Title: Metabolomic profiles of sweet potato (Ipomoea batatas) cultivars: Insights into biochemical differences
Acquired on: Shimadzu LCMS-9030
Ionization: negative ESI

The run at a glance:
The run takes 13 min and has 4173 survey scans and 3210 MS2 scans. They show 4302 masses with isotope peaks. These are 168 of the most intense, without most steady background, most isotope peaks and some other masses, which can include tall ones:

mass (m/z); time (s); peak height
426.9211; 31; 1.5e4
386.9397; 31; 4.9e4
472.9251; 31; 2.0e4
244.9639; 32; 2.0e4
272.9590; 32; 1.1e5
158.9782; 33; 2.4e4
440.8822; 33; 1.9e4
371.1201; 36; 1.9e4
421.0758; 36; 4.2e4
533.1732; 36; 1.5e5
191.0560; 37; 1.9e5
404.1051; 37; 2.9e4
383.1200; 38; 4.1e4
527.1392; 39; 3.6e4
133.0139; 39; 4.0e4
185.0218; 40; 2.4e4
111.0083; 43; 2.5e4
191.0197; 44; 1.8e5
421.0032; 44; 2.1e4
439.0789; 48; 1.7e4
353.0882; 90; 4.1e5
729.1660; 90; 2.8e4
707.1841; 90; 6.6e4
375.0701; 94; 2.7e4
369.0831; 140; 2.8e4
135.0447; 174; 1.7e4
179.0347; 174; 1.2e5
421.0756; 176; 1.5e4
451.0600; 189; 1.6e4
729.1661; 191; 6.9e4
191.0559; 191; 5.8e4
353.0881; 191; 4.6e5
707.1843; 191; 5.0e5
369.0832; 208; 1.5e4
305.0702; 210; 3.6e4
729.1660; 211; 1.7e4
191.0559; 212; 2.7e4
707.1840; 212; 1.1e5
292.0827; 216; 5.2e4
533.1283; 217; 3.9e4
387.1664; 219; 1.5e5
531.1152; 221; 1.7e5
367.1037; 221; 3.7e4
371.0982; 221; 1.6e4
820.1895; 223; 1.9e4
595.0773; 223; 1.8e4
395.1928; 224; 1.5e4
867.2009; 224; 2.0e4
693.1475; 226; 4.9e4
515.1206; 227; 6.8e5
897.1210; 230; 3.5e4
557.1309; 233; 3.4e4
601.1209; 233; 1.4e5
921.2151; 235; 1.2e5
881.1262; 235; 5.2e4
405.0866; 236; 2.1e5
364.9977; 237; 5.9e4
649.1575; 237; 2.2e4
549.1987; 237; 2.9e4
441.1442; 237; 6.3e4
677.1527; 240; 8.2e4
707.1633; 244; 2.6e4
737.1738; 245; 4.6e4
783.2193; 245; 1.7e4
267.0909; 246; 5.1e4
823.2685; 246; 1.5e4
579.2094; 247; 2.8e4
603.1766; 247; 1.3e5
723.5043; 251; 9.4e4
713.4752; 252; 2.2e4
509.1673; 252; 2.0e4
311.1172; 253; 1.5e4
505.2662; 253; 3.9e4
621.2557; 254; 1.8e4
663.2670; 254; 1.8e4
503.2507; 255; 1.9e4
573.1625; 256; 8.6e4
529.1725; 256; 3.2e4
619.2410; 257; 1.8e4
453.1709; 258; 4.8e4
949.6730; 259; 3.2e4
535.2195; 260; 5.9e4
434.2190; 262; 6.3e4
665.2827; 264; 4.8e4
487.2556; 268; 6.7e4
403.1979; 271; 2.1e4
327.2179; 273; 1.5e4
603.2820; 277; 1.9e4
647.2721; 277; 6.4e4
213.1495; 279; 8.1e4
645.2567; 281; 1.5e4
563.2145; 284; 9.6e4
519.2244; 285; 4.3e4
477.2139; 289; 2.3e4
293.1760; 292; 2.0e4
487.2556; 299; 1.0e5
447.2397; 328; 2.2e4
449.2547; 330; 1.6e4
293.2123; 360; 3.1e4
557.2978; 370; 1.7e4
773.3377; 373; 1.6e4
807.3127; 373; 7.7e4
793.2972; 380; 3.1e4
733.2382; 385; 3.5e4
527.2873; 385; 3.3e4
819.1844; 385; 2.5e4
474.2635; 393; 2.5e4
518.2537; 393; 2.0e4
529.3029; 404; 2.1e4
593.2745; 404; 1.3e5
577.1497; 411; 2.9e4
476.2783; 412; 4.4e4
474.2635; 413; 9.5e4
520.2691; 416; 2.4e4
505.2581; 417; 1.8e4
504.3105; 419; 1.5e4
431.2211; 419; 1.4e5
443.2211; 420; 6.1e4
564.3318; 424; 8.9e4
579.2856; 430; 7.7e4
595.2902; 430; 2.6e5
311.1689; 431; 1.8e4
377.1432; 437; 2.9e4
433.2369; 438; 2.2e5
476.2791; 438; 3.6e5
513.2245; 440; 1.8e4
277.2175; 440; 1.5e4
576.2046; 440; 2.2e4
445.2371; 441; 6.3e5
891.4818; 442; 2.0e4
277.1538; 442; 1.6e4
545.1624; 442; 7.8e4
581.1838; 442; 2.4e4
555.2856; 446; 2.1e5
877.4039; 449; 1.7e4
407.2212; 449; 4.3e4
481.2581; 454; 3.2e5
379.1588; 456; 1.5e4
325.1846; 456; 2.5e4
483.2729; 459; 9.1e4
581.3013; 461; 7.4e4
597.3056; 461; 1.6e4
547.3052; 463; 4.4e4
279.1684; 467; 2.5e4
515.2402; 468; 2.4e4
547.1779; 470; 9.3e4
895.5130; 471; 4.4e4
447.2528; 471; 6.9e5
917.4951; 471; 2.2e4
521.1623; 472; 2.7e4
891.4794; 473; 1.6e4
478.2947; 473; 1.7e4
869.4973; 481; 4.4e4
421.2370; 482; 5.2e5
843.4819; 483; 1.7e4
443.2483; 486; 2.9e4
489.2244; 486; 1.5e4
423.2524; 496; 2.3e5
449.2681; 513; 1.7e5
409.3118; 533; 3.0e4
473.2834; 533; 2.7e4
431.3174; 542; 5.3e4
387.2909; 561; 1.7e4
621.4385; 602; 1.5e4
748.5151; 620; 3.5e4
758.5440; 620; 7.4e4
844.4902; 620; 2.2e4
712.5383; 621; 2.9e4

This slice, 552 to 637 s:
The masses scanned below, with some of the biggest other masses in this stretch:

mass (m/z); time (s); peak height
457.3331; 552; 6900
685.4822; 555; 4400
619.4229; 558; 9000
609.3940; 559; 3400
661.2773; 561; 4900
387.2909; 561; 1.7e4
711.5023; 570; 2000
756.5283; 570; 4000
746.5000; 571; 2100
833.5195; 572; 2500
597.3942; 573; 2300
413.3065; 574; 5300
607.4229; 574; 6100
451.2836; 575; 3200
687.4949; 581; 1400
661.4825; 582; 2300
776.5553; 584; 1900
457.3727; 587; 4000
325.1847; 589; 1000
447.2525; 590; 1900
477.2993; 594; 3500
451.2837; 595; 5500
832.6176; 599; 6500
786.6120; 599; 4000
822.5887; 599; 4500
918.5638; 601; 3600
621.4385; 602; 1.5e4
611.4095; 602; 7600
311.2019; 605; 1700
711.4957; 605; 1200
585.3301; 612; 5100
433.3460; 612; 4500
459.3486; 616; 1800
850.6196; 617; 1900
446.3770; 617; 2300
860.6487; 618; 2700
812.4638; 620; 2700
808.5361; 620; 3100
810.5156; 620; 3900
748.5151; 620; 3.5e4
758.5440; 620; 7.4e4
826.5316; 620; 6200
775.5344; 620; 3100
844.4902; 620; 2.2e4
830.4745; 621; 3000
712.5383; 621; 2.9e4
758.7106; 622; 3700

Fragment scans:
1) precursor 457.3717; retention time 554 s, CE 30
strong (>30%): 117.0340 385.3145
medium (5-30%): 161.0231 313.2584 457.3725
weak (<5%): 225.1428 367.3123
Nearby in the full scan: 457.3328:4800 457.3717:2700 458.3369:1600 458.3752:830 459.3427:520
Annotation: Candidate ion formulas, none certain: C27H53O3S-, score 0.14. The spectrum may be mixed.

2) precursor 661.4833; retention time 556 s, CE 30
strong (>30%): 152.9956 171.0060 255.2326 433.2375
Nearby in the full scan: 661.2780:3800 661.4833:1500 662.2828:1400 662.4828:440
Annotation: C36H70O8P-; most likely C36H71O8P as [M-H]-. No structure assigned. (p = 0.86) The spectrum may be mixed.
Peak assignments: 152.9956 C3H6O5P- | 171.0060 C3H8O6P- | 255.2326 C16H31O2- | 433.2375 C21H38O7P-

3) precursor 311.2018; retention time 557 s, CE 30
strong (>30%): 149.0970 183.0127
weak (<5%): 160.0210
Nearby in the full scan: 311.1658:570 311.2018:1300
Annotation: C21H27O2-; most likely C21H28O2 as [M-H]-. No structure assigned. (p = 0.84). Likely class: Benzene and substituted derivatives.
Peak assignments: 149.0970 C10H13O- (C11H14O lost)

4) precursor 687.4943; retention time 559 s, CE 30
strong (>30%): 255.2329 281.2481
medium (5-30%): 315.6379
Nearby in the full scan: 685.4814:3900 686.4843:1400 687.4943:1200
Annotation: C38H72O8P-; most likely C38H73O8P as [M-H]-. No structure assigned. (p = 1.00). Likely class: Glycerophospholipids.
Peak assignments: 255.2329 C16H31O2- | 281.2481 C18H33O2-

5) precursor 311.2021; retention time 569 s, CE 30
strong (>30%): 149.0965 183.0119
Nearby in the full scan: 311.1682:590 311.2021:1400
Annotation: C21H27O2-; most likely C21H28O2 as [M-H]-. No structure assigned. (p = 0.78). Likely class: Benzene and substituted derivatives.
Peak assignments: 149.0965 C10H13O- (C11H14O lost)
Chance of each structure for C21H28O2 [M-H]-: 2-[(3,5-diethyl-2-hydroxyphenyl)methyl]-4,6-diethylphenol, CCc1cc(CC)c(O)c(Cc2cc(CC)cc(CC)c2O)c1 (10%) | Cc1cc(Cc2cc(C)c(C(C)C)cc2O)c(O)cc1C(C)C (7%) | 2-tert-butyl-6-[(3-tert-butyl-2-hydroxyphenyl)methyl]phenol, CC(C)(C)c1cccc(Cc2cccc(C(C)(C)C)c2O)c1O (6%) | 4-tert-butyl-2-[(5-tert-butyl-2-hydroxyphenyl)methyl]phenol, CC(C)(C)c1ccc(O)c(Cc2cc(C(C)(C)C)ccc2O)c1 (6%) | other (71%)

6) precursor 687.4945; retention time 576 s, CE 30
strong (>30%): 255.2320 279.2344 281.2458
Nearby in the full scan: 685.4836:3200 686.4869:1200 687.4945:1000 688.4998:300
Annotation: Ion formula C38H72O8P-; adduct and structure open. A better scan would help confirm this.

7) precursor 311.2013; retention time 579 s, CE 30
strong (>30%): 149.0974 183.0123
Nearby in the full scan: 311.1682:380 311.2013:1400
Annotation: C21H27O2-; most likely C21H28O2 as [M-H]-. No structure assigned. (p = 0.78). Likely class: Benzene and substituted derivatives.
Peak assignments: 149.0974 C10H13O- (C11H14O lost)
Chance of each structure for C21H28O2 [M-H]-: 2-[(3,5-diethyl-2-hydroxyphenyl)methyl]-4,6-diethylphenol, CCc1cc(CC)c(O)c(Cc2cc(CC)cc(CC)c2O)c1 (10%) | Cc1cc(Cc2cc(C)c(C(C)C)cc2O)c(O)cc1C(C)C (7%) | 2-tert-butyl-6-[(3-tert-butyl-2-hydroxyphenyl)methyl]phenol, CC(C)(C)c1cccc(Cc2cccc(C(C)(C)C)c2O)c1O (6%) | 4-tert-butyl-2-[(5-tert-butyl-2-hydroxyphenyl)methyl]phenol, CC(C)(C)c1ccc(O)c(Cc2cc(C(C)(C)C)ccc2O)c1 (6%) | other (71%)

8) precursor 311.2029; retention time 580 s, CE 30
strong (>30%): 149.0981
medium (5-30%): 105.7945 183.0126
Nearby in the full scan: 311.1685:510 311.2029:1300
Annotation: Ion formula C21H27O2-; adduct and structure open. A better scan would help confirm this.

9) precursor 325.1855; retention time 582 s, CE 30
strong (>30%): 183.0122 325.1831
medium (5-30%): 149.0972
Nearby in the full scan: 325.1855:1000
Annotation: C18H29O3S-; most likely C18H30O3S as [M-H]-. No structure assigned. (p = 0.93). Likely class: Benzene and substituted derivatives. A better scan would help confirm this.
Peak assignments: 149.0972 C10H13O- (C8H16O2S lost) | 183.0122 C8H7O3S- (C10H22 lost) | 325.1831 C18H29O3S- precursor
Chance of each structure for C18H30O3S [M-H]-: 4-dodecan-2-ylbenzenesulfonic acid, CCCCCCCCCCC(C)c1ccc(S(=O)(=O)O)cc1 (16%) | 4-dodecan-3-ylbenzenesulfonic acid, CCCCCCCCCC(CC)c1ccc(S(=O)(=O)O)cc1 (11%) | 4-dodecan-4-ylbenzenesulfonic acid, CCCCCCCCC(CCC)c1ccc(S(=O)(=O)O)cc1 (5%) | 4-dodecan-5-ylbenzenesulfonic acid, CCCCCCCC(CCCC)c1ccc(S(=O)(=O)O)cc1 (3%) | other (65%)

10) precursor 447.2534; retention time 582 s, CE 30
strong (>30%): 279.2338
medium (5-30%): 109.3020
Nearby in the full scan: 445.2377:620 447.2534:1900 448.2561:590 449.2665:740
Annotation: Tentatively CCCCCC=CCC=CCCCCCCCC(=O)OCC(O)COP(=O)(O)OC or a related isomer (C22H41O7P, [M-H]-). (p = 0.51). Likely class: Glycerophospholipids. A better scan would help confirm this.
Peak assignments: 279.2338 C18H31O2- (C4H9O5P lost)

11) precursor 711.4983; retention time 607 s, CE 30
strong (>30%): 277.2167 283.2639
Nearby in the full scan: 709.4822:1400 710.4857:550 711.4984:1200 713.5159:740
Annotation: Tentatively CCC=CCC=CCC=CCCCCCCCC(=O)OC(COC(=O)CCCCCCCCCCCCCCCCC)COP(=O)(O)OC or a related isomer (C40H73O8P, [M-H]-). (p = 0.50). Likely class: Glycerophospholipids.
Peak assignments: 277.2167 C18H29O2- | 283.2639 C18H35O2-

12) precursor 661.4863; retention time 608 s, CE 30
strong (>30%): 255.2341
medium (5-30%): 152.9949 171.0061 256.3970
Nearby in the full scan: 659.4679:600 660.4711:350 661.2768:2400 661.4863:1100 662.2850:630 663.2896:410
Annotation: C36H70O8P-; most likely C36H71O8P as [M-H]-. No structure assigned. (p = 0.88) Likely class: Glycerophospholipids. The spectrum may be mixed.
Peak assignments: 152.9949 C3H6O5P- | 171.0061 C3H8O6P- | 255.2341 C16H31O2-

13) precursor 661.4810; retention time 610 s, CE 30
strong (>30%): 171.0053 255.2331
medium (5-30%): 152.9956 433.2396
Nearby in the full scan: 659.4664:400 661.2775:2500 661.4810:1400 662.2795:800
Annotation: C36H70O8P-; most likely C36H71O8P as [M-H]-. No structure assigned. (p = 0.87) Likely class: Glycerophospholipids. The spectrum may be mixed.
Peak assignments: 152.9956 C3H6O5P- | 171.0053 C3H8O6P- | 255.2331 C16H31O2-

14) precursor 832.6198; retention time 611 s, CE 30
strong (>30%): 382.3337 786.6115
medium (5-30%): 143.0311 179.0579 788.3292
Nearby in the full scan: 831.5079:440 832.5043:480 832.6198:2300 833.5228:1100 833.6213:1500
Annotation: Ion formula C45H86NO12-; adduct and structure open. (p = 1.00).
Peak assignments: 382.3337 C23H44NO3- | 786.6115 C44H84NO10- (CH2O2 lost)

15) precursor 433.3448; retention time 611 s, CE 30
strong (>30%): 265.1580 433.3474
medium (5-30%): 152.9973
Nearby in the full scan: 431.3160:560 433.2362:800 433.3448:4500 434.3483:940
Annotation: Best ion formula, uncertain: C24H50O4P-. (p = 0.60). Likely class: Organic phosphoric acids and derivatives.
Peak assignments: 265.1580 C12H26O4P- (C12H24 lost) | 433.3474 C24H50O4P- precursor
Chance of each structure for C24H51O4P [M-H]-: didodecyl hydrogen phosphate, CCCCCCCCCCCCOP(=O)(O)OCCCCCCCCCCCC (46%) | other (54%)

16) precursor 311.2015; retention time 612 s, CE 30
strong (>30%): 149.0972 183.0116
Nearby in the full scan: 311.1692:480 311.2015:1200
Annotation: C21H27O2-; most likely C21H28O2 as [M-H]-. No structure assigned. (p = 0.78). Likely class: Benzene and substituted derivatives.
Peak assignments: 149.0972 C10H13O- (C11H14O lost)
Chance of each structure for C21H28O2 [M-H]-: 2-[(3,5-diethyl-2-hydroxyphenyl)methyl]-4,6-diethylphenol, CCc1cc(CC)c(O)c(Cc2cc(CC)cc(CC)c2O)c1 (10%) | Cc1cc(Cc2cc(C)c(C(C)C)cc2O)c(O)cc1C(C)C (7%) | 2-tert-butyl-6-[(3-tert-butyl-2-hydroxyphenyl)methyl]phenol, CC(C)(C)c1cccc(Cc2cccc(C(C)(C)C)c2O)c1O (6%) | 4-tert-butyl-2-[(5-tert-butyl-2-hydroxyphenyl)methyl]phenol, CC(C)(C)c1ccc(O)c(Cc2cc(C(C)(C)C)ccc2O)c1 (6%) | other (71%)

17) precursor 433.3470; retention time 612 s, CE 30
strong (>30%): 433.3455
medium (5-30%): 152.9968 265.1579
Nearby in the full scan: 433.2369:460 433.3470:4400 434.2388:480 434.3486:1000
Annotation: Best ion formula, uncertain: C24H50O4P-. (p = 0.60). Likely class: Organic phosphoric acids and derivatives.
Peak assignments: 265.1579 C12H26O4P- (C12H24 lost) | 433.3455 C24H50O4P- precursor
Chance of each structure for C24H51O4P [M-H]-: didodecyl hydrogen phosphate, CCCCCCCCCCCCOP(=O)(O)OCCCCCCCCCCCC (46%) | other (54%)

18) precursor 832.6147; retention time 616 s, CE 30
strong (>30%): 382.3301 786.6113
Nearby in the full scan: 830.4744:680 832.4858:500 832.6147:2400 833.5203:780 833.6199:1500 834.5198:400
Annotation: Ion formula C45H86NO12-; adduct and structure open. (p = 1.00). Likely class: Fatty Acyls.
Peak assignments: 382.3301 C23H44NO3- | 786.6113 C44H84NO10- (CH2O2 lost)

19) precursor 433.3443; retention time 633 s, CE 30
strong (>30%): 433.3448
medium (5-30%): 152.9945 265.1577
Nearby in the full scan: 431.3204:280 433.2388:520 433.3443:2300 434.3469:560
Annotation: Best ion formula, uncertain: C24H50O4P-. (p = 0.60). Likely class: Organic phosphoric acids and derivatives.
Peak assignments: 265.1577 C12H26O4P- (C12H24 lost) | 433.3448 C24H50O4P- precursor
Chance of each structure for C24H51O4P [M-H]-: didodecyl hydrogen phosphate, CCCCCCCCCCCCOP(=O)(O)OCCCCCCCCCCCC (46%) | other (54%)

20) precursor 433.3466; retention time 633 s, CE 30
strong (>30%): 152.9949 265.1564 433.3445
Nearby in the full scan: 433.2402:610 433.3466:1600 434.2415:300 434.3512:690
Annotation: Best ion formula, uncertain: C24H50O4P-.

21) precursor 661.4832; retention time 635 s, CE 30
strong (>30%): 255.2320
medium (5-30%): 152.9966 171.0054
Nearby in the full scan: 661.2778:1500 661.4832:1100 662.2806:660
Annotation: C36H70O8P-; most likely C36H71O8P as [M-H]-. No structure assigned. (p = 0.88) The spectrum may be mixed.
Peak assignments: 152.9966 C3H6O5P- | 171.0054 C3H8O6P- | 255.2320 C16H31O2-

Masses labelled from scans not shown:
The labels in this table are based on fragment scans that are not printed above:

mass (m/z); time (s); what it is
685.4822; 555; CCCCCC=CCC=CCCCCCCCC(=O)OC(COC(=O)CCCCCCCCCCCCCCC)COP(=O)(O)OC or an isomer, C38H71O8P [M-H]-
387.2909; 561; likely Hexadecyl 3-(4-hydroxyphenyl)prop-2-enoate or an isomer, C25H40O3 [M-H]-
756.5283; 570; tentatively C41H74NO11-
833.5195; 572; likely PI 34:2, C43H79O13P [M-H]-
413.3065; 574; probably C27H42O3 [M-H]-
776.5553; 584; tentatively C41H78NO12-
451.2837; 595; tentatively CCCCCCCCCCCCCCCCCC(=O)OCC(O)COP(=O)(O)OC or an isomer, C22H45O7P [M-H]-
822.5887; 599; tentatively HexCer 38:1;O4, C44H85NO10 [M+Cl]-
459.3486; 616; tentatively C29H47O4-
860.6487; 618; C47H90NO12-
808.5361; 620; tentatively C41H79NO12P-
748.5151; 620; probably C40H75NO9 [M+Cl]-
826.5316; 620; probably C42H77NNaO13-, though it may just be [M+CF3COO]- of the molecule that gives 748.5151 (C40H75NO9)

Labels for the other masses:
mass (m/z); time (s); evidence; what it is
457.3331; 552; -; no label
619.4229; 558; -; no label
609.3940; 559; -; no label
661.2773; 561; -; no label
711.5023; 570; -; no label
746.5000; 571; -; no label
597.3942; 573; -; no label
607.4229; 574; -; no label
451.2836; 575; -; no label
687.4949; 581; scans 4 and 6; probably C38H73O8P [M-H]-
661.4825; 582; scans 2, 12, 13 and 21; probably C36H71O8P [M-H]- (the spectrum may be mixed)
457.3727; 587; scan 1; no label
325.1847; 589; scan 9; probably C18H30O3S [M-H]-
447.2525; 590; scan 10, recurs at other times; tentatively CCCCCC=CCC=CCCCCCCCC(=O)OCC(O)COP(=O)(O)OC or an isomer, C22H41O7P [M-H]- (perhaps background, or a peak's tail)
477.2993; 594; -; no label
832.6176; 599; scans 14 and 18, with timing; probably [M+HCOO]- of the molecule that gives 822.5887 (tentatively HexCer 38:1;O4)
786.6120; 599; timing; probably [M-H]- of the molecule that gives 822.5887 (tentatively HexCer 38:1;O4)
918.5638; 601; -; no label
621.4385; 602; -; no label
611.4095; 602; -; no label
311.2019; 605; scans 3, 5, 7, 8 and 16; probably C21H28O2 [M-H]-
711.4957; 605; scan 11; tentatively CCC=CCC=CCC=CCCCCCCCC(=O)OC(COC(=O)CCCCCCCCCCCCCCCCC)COP(=O)(O)OC or an isomer, C40H73O8P [M-H]-
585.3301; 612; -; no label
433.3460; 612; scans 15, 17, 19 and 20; tentatively C24H50O4P-
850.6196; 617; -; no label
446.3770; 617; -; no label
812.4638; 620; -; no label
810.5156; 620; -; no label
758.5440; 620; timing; probably [M+HCOO]- of the molecule that gives 748.5151 (C40H75NO9)
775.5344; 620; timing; probably [M+NO3]- of the molecule that gives 748.5151 (C40H75NO9)
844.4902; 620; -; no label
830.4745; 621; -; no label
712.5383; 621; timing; probably [M-H]- of the molecule that gives 748.5151 (C40H75NO9)
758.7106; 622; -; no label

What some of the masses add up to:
- At 599 s, 3 masses probably come from one molecule, tentatively HexCer 38:1;O4 (C44H85NO10): 822.5887 [M+Cl]-, 786.6120 [M-H]- and 832.6176 [M+HCOO]-.
- At 620 s, 4 masses probably come from one molecule, C40H75NO9: 748.5151 [M+Cl]-, 712.5383 [M-H]-, 758.5440 [M+HCOO]- and 775.5344 [M+NO3]-.